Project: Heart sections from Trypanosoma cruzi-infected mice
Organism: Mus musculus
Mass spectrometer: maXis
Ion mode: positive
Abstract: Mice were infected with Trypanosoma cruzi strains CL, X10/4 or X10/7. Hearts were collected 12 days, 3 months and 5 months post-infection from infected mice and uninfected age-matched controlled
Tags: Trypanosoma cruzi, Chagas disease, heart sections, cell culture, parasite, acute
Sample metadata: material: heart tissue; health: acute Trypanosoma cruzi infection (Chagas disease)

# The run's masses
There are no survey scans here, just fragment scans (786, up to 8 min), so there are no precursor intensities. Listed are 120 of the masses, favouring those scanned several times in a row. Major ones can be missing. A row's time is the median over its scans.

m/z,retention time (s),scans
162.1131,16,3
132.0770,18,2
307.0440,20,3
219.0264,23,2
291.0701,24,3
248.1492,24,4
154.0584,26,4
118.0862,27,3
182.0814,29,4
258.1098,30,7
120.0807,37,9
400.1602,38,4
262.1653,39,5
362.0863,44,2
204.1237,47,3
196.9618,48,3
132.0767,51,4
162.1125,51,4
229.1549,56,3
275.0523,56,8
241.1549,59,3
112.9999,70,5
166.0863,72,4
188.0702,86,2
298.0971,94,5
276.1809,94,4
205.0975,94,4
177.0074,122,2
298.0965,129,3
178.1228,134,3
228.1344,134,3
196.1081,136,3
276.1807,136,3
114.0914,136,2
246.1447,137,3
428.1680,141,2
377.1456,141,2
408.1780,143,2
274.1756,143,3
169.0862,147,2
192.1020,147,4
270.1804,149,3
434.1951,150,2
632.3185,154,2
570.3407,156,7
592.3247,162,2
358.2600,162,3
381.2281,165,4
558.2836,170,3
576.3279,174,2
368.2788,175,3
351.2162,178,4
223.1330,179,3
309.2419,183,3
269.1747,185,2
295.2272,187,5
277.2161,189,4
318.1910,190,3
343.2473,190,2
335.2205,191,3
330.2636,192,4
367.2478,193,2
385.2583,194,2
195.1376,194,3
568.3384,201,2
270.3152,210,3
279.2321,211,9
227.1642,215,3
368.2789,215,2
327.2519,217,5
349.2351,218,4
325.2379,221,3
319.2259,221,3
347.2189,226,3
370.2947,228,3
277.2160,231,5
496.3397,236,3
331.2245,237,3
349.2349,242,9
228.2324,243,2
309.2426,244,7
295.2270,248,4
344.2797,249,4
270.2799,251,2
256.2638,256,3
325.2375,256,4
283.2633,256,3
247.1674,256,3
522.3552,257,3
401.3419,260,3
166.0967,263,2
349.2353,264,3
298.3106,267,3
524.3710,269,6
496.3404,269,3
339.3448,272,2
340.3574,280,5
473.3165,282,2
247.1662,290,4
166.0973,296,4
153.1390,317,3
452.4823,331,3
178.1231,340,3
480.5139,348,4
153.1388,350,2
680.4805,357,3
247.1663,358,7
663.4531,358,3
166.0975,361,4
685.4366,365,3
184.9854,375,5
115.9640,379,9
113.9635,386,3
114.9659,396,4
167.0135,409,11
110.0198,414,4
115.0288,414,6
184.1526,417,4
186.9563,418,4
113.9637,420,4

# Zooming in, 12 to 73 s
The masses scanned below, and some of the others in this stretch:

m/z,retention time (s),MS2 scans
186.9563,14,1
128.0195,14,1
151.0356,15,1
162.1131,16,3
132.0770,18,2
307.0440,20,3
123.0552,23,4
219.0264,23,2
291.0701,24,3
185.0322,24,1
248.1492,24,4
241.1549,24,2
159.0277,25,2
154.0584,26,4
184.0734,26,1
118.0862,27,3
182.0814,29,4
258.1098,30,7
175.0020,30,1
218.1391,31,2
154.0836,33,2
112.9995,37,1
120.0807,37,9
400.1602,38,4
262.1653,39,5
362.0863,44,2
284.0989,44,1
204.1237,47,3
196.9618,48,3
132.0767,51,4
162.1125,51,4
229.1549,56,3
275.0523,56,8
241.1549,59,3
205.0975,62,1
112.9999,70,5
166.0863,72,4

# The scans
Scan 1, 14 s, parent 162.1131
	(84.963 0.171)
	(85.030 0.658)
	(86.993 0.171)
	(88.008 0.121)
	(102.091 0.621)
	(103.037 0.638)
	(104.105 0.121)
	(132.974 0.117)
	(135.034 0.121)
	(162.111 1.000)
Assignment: Ion formula probably C7H16NO3+. Much of the strong signal is not assigned to this ion.

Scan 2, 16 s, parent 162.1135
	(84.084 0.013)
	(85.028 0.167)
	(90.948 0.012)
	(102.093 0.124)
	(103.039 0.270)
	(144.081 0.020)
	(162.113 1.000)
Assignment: Ion formula C7H16NO3+; adduct and structure open. Likely class: Organonitrogen compounds.
Peak formulas, by exact mass: 162.113 C7H16NO3+ (precursor) | 103.039 C4H7O3+ (C3H9N lost) | 85.028 C4H5O2+

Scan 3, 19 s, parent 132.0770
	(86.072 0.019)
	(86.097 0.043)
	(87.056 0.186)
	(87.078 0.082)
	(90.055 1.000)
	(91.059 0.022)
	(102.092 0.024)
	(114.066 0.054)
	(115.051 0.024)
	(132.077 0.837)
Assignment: Ion formula C4H10N3O2+; adduct and structure open. Likely class: Carboxylic acids and derivatives.
Peak formulas, by exact mass: 132.077 C4H10N3O2+ (precursor) | 114.066 C4H8N3O+ (H2O lost) | 90.055 C3H8NO2+ (CH2N2 lost) | 87.056 C3H7N2O+ (CH3NO lost)

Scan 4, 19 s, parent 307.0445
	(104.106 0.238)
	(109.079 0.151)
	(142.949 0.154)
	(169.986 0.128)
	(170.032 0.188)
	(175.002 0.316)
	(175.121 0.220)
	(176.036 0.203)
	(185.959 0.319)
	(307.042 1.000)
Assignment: Mass differences fit C5H8O4 to 175.002. Fragments with one fitting formula: 104.106 C5H14NO+. Possible markers: 104.106 (choline).

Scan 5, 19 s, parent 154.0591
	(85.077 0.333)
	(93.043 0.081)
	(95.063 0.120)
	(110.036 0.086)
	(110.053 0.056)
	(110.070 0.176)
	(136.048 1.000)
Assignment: Ion formula probably C4H9N3NaO2+. A better scan would help confirm this.
Peak formulas, by exact mass: 136.048 C4H7N3NaO+ (H2O lost) | 93.043 C3H6N2Na+ (CH3NO2 lost)
Ranked candidates for C4H9N3O2 [M+Na]+: Creatine, CN(CC(=O)O)C(=N)N (28%) | other (72%)

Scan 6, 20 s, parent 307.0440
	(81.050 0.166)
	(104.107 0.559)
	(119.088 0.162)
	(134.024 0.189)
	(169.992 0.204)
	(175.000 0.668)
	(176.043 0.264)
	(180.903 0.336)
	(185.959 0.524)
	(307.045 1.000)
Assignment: Fragments with one fitting formula: 104.107 C5H14NO+. Possible markers: 104.107 (choline).

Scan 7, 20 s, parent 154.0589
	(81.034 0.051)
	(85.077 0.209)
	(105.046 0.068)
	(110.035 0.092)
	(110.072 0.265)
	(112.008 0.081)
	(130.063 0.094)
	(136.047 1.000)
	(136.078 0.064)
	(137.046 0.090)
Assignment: Ion formula probably C4H9N3NaO2+.
Peak formulas, by exact mass: 136.047 C4H7N3NaO+ (H2O lost) | 85.077 C4H9N2+ (NNaO2 lost)
Ranked candidates for C4H9N3O2 [M+Na]+: Creatine, CN(CC(=O)O)C(=N)N (37%) | triazinane-4-carboxylic acid, O=C(O)C1CCNNN1 (3%) | other (60%)

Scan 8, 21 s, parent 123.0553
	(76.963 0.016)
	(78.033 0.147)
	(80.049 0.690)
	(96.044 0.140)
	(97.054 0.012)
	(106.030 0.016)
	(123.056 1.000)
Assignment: Likely Nicotinamide, NC(=O)c1cccnc1 (C6H6N2O, [M+H]+). Likely class: Pyridines and derivatives.
Peak formulas, by exact mass: 123.056 C6H7N2O+ (precursor) | 96.044 C5H6NO+ (HCN lost) | 80.049 C5H6N+ (HNCO lost) | 78.033 C5H4N+ (CH3NO lost)
Ranked candidates for C6H6N2O [M+H]+: Nicotinamide, NC(=O)c1cccnc1 (90%) | other (10%)

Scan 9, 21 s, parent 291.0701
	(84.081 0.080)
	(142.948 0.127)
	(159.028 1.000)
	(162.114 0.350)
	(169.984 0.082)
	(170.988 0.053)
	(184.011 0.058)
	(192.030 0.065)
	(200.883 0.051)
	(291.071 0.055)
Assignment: Ion formula probably C10H12N4NaO5+.
Peak formulas, by exact mass: 291.071 C10H12N4NaO5+ (precursor) | 192.030 C9H6NO4+ (CH6N3NaO lost) | 169.984 C4N3O5+ | 159.028 C5H4N4NaO+ | 84.081 C5H10N+
Ranked candidates for C10H12N4O5 [M+Na]+: Inosine, O=c1nc[nH]c2c1ncn2C1OC(CO)C(O)C1O (26%) | other (74%)

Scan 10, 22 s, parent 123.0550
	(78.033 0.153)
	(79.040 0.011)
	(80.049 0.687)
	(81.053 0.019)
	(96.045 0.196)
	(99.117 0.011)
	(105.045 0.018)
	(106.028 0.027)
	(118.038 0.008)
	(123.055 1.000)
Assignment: Ion formula C6H7N2O+; adduct and structure open. Likely class: Pyridines and derivatives.
Peak formulas, by exact mass: 123.055 C6H7N2O+ (precursor) | 96.045 C5H6NO+ (HCN lost) | 80.049 C5H6N+ (HNCO lost)

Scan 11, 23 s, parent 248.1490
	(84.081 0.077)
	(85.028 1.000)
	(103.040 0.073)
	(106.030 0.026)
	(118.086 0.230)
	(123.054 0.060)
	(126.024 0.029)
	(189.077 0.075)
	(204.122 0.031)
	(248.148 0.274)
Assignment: Lipid: CAR 4:0;O (C11H21NO5, [M+H]+).
Peak formulas, by exact mass: 248.148 C11H22NO5+ (precursor) | 189.077 C8H13O5+ (C3H9N lost) | 118.086 C5H12NO2+ | 103.040 C4H7O3+ | 85.028 C4H5O2+ | 84.081 C5H10N+

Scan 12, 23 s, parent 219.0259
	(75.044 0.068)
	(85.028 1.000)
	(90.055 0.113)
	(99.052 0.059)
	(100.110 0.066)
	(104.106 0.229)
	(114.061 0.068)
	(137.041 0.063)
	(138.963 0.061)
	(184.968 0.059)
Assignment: Fragments with one fitting formula: 90.055 C3H8NO2+, 85.028 C4H5O2+, 75.044 C3H7O2+.

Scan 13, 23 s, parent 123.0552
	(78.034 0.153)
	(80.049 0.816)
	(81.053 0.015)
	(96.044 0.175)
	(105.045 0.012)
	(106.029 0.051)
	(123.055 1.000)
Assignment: Ion formula C6H7N2O+; adduct and structure open. Likely class: Pyridines and derivatives.
Peak formulas, by exact mass: 123.055 C6H7N2O+ (precursor) | 106.029 C6H4NO+ (NH3 lost) | 96.044 C5H6NO+ (HCN lost) | 80.049 C5H6N+ (HNCO lost) | 78.034 C5H4N+ (CH3NO lost)

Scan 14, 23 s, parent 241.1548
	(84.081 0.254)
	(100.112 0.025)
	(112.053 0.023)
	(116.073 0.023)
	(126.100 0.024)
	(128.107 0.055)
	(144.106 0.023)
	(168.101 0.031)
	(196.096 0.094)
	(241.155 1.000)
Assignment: Ion formula probably C12H21N2O3+.
Peak formulas, by exact mass: 241.155 C12H21N2O3+ (precursor) | 196.096 C10H14NO3+ (C2H7N lost) | 168.101 C9H14NO2+ (C3H7NO lost) | 128.107 C7H14NO+ | 100.112 C6H14N+ | 84.081 C5H10N+

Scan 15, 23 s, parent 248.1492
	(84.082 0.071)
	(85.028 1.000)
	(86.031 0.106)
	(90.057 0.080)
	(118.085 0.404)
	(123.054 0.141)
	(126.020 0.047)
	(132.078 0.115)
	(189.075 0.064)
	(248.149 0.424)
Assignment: A weak lead: CAR 4:0;O, C11H21NO5, [M+H]+. A better scan would help confirm this.
Peak formulas, by exact mass: 248.149 C11H22NO5+ (precursor) | 189.075 C8H13O5+ (C3H9N lost) | 118.085 C5H12NO2+ | 85.028 C4H5O2+

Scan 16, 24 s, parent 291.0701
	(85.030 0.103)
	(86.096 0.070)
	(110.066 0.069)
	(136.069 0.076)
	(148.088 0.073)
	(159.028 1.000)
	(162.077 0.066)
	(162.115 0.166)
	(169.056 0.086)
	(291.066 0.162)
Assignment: Tentatively Inosine, O=c1nc[nH]c2c1ncn2C1OC(CO)C(O)C1O (C10H12N4O5, [M+Na]+). Likely class: Purine nucleosides. A better scan would help confirm this.
Peak formulas, by exact mass: 159.028 C5H4N4NaO+ | 148.088 C8H10N3+
Ranked candidates for C10H12N4O5 [M+Na]+: Inosine, O=c1nc[nH]c2c1ncn2C1OC(CO)C(O)C1O (69%) | Allopurinol riboside, OCC1OC(n2ncc3c(O)ncnc32)C(O)C1O (4%) | other (27%)

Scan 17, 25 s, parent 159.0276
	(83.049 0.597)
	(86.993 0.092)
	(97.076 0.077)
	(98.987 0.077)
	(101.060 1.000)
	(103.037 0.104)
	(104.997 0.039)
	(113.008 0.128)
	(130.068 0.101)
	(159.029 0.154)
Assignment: No confident match or formula.

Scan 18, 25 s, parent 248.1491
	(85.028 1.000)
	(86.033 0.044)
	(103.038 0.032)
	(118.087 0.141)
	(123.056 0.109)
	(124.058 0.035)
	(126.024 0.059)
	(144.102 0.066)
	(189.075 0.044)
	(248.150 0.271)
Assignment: CAR 4:0;O, C11H21NO5, [M+H]+; acylcarnitine by its class-specific fragments.
Peak formulas, by exact mass: 248.150 C11H22NO5+ (precursor) | 189.075 C8H13O5+ (C3H9N lost) | 144.102 C7H14NO2+ | 118.087 C5H12NO2+ | 85.028 C4H5O2+

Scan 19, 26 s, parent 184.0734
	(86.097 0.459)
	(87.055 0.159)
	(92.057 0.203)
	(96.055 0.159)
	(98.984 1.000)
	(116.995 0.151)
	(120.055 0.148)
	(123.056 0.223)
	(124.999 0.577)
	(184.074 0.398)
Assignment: Ion formula C5H15NO4P+; adduct and structure open. Likely class: Organic phosphoric acids and derivatives. May be an in-source fragment.
Peak formulas, by exact mass: 184.074 C5H15NO4P+ (precursor) | 124.999 C2H6O4P+ (C3H9N lost) | 98.984 H4O4P+ (C5H11N lost) | 86.097 C5H12N+ (H3PO4 lost)

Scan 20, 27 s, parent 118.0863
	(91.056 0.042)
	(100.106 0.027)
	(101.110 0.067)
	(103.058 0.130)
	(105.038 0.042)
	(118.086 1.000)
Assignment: Ion formula C5H12NO2+; adduct and structure open.

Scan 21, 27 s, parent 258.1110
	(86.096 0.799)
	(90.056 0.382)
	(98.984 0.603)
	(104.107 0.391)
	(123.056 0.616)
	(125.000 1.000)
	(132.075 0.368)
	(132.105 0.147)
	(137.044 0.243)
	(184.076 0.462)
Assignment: Ion formula C8H21NO6P+; adduct and structure open.
Peak formulas, by exact mass: 125.000 C2H6O4P+ | 104.107 C5H14NO+ | 98.984 H4O4P+ | 90.056 C3H8NO2+ | 86.096 C5H12N+

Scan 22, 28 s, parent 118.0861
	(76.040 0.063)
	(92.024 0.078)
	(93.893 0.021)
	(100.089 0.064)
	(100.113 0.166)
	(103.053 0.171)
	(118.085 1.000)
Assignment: Ion formula probably C5H12NO2+.

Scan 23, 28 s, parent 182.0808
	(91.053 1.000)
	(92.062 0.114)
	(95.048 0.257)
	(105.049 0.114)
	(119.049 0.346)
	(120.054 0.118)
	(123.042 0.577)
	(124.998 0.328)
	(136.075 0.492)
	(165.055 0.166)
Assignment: Likely Tyrosine, NC(Cc1ccc(O)cc1)C(=O)O (C9H11NO3, [M+H]+). Likely class: Carboxylic acids and derivatives. A better scan would help confirm this.
Peak formulas, by exact mass: 165.055 C9H9O3+ (NH3 lost) | 136.075 C8H10NO+ tyrosine immonium | 119.049 C8H7O+ (CH5NO2 lost) | 95.048 C6H7O+ from *c1ccc(O)cc1 | 92.062 C7H8+• | 91.053 C7H7+ benzyl/tropylium
Ranked candidates for C9H11NO3 [M+H]+: Tyrosine, NC(Cc1ccc(O)cc1)C(=O)O (85%) | other (15%)

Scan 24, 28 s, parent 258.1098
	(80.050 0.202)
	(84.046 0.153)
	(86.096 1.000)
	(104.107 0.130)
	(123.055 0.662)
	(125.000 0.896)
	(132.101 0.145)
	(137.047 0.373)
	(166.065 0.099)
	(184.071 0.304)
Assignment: Ion formula C8H21NO6P+; adduct and structure open.
Peak formulas, by exact mass: 137.047 C7H7NO2+• | 132.101 C6H14NO2+ | 125.000 C2H6O4P+ | 104.107 C5H14NO+ | 86.096 C5H12N+ | 80.050 C5H6N+

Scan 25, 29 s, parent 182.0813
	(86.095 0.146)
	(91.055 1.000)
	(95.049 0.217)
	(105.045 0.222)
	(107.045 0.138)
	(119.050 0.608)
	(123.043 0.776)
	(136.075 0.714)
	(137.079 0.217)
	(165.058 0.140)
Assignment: Ion formula C9H12NO3+; adduct and structure open. A better scan would help confirm this.
Peak formulas, by exact mass: 136.075 C8H10NO+ (CH2O2 lost) | 123.043 C7H7O2+ (C2H5NO lost) | 119.050 C8H7O+ (CH5NO2 lost) | 95.049 C6H7O+ (C3H5NO2 lost)

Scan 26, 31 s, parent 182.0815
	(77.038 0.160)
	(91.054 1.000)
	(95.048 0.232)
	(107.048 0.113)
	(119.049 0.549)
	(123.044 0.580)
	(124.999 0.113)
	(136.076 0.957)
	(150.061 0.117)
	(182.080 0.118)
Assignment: Tentative: Tyrosine (C9H11NO3, [M+H]+), NC(Cc1ccc(O)cc1)C(=O)O, or a close isomer. The spectrum does not separate it from 3-Hydroxyphenylalanine (NC(Cc1cccc(O)c1)C(=O)O).
Peak formulas, by exact mass: 182.080 C9H12NO3+ (precursor) | 136.076 C8H10NO+ (CH2O2 lost) | 123.044 C7H7O2+ (C2H5NO lost) | 119.049 C8H7O+ (CH5NO2 lost) | 95.048 C6H7O+ (C3H5NO2 lost) | 91.054 C7H7+ (C2H5NO3 lost) | 77.038 C6H5+

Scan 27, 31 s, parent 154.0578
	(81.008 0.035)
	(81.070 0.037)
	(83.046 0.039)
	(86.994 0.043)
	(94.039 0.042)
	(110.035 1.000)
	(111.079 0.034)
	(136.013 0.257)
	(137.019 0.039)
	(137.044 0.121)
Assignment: Ion formula probably C4H9N3NaO2+. A better scan would help confirm this.

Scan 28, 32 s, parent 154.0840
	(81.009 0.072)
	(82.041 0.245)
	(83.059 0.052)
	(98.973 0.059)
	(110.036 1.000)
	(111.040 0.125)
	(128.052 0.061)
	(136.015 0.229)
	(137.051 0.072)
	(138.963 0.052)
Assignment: Ion formula probably C6H13NNaO2+. This ion alone may not settle the call. Much of the strong signal is not assigned to this ion.

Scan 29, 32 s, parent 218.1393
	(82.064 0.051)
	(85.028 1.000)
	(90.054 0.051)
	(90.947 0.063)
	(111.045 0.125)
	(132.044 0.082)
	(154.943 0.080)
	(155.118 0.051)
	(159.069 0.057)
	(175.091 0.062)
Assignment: Ion formula C10H20NO4+; adduct and structure open.
Peak formulas, by exact mass: 90.054 C3H8NO2+ | 85.028 C4H5O2+

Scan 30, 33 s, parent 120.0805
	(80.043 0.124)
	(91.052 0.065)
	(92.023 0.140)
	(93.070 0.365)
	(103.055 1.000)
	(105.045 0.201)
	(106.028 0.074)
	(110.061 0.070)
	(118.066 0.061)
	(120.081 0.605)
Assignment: Ion formula C8H10N+; adduct and structure open. A better scan would help confirm this.
Peak formulas, by exact mass: 120.081 C8H10N+ (precursor) | 103.055 C8H7+ (NH3 lost) | 93.070 C7H9+ (HCN lost)

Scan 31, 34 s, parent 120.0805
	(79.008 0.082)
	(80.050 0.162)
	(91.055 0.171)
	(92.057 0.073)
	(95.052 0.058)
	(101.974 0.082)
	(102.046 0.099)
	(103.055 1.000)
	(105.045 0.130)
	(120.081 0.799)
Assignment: Ion formula C8H10N+; adduct and structure open.
Peak formulas, by exact mass: 120.081 C8H10N+ (precursor) | 103.055 C8H7+ (NH3 lost) | 91.055 C7H7+ (CH3N lost) | 80.050 C5H6N+ (C3H4 lost)

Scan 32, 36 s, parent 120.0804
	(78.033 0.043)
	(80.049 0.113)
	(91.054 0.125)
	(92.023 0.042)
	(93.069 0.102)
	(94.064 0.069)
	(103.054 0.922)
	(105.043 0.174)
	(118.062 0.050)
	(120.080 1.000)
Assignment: Ion formula C8H10N+; adduct and structure open.
Peak formulas, by exact mass: 120.080 C8H10N+ (precursor) | 103.054 C8H7+ (NH3 lost) | 94.064 C6H8N+ (C2H2 lost) | 93.069 C7H9+ (HCN lost) | 91.054 C7H7+ (CH3N lost) | 80.049 C5H6N+ (C3H4 lost) | 78.033 C5H4N+ (C3H6 lost)

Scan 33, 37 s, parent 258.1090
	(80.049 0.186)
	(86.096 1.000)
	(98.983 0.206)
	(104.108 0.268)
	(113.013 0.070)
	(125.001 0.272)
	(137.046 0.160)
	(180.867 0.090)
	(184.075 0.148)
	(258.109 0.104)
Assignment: Ion formula C8H21NO6P+; adduct and structure open. Likely class: Glycerophospholipids.
Peak formulas, by exact mass: 258.109 C8H21NO6P+ (precursor) | 104.108 C5H14NO+ | 98.983 H4O4P+ | 86.096 C5H12N+ | 80.049 C5H6N+

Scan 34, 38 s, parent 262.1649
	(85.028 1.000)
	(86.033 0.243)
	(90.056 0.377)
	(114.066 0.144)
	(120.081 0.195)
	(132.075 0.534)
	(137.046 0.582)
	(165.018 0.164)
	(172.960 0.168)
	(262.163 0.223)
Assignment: [M+H]+ of CAR 5:0;O, C12H23NO5 (rule-based lipid annotation).
Peak formulas, by exact mass: 262.163 C12H24NO5+ (precursor) | 137.046 C7H7NO2+• | 120.081 C8H10N+ | 85.028 C4H5O2+

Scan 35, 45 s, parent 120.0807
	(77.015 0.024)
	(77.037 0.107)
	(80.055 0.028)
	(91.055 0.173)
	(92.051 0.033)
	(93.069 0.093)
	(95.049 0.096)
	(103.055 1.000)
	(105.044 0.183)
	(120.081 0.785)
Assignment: Ion formula C8H10N+; adduct and structure open.
Peak formulas, by exact mass: 120.081 C8H10N+ (precursor) | 103.055 C8H7+ (NH3 lost) | 93.069 C7H9+ (HCN lost) | 91.055 C7H7+ (CH3N lost)

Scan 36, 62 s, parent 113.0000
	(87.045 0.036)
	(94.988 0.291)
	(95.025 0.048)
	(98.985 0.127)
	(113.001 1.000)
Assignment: Likely formula CH5O4P ([M+H]+, ion CH6O4P+).
Peak formulas, by exact mass: 113.001 CH6O4P+ (precursor) | 94.988 CH4O3P+ (H2O lost)
Ranked candidates for CH5O4P [M+H]+: Methyl dihydrogen phosphate, COP(=O)(O)O (51%) | (Hydroxymethyl)phosphonic acid, O=P(O)(O)CO (14%) | other (35%)

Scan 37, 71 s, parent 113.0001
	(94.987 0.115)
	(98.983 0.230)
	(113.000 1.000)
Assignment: Likely formula CH5O4P ([M+H]+, ion CH6O4P+). A better scan would help confirm this.
Peak formulas, by exact mass: 113.000 CH6O4P+ (precursor) | 98.983 H4O4P+ (CH2 lost)
Ranked candidates for CH5O4P [M+H]+: Methyl dihydrogen phosphate, COP(=O)(O)O (41%) | (Hydroxymethyl)phosphonic acid, O=P(O)(O)CO (15%) | other (44%)

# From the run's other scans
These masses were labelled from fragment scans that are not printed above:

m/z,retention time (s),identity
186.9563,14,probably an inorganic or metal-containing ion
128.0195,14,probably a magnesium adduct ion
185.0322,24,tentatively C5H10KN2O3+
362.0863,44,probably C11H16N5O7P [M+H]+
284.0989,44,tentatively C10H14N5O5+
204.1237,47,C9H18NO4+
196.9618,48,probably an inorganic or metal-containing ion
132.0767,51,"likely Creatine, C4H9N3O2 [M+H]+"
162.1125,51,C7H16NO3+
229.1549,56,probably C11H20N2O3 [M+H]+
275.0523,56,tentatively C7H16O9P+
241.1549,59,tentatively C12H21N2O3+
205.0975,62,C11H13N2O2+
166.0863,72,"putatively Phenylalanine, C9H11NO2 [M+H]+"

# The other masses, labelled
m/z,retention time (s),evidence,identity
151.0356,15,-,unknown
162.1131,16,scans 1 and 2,tentatively C7H16NO3+ (the spectrum may be mixed)
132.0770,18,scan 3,C4H10N3O2+
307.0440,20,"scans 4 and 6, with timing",probably [M+K]+ of the molecule that gives 291.0701 (tentatively Inosine)
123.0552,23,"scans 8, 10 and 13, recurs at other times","likely Nicotinamide, C6H6N2O [M+H]+ (perhaps background, or a peak's tail)"
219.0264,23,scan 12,unknown
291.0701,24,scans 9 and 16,"tentatively Inosine, C10H12N4O5 [M+Na]+"
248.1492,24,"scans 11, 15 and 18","CAR 4:0;O, C11H21NO5 [M+H]+"
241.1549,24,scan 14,tentatively C12H21N2O3+
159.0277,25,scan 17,unknown
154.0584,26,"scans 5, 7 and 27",tentatively C4H9N3NaO2+
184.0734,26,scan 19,C5H15NO4P+
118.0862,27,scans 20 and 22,probably C5H12NO2+
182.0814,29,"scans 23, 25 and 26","likely Tyrosine, C9H11NO3 [M+H]+"
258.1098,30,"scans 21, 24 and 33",C8H21NO6P+
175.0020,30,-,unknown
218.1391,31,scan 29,C10H20NO4+
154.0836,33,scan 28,tentatively C6H13NNaO2+ (the spectrum may be mixed)
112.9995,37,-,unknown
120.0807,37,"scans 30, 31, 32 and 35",probably C8H10N+
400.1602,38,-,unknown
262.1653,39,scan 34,"CAR 5:0;O, C12H23NO5 [M+H]+"
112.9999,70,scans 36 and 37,probably CH5O4P [M+H]+

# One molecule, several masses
- At 24 s, 2 masses probably come from one molecule, tentatively Inosine (C10H12N4O5): 291.0701 [M+Na]+ and 307.0440 [M+K]+.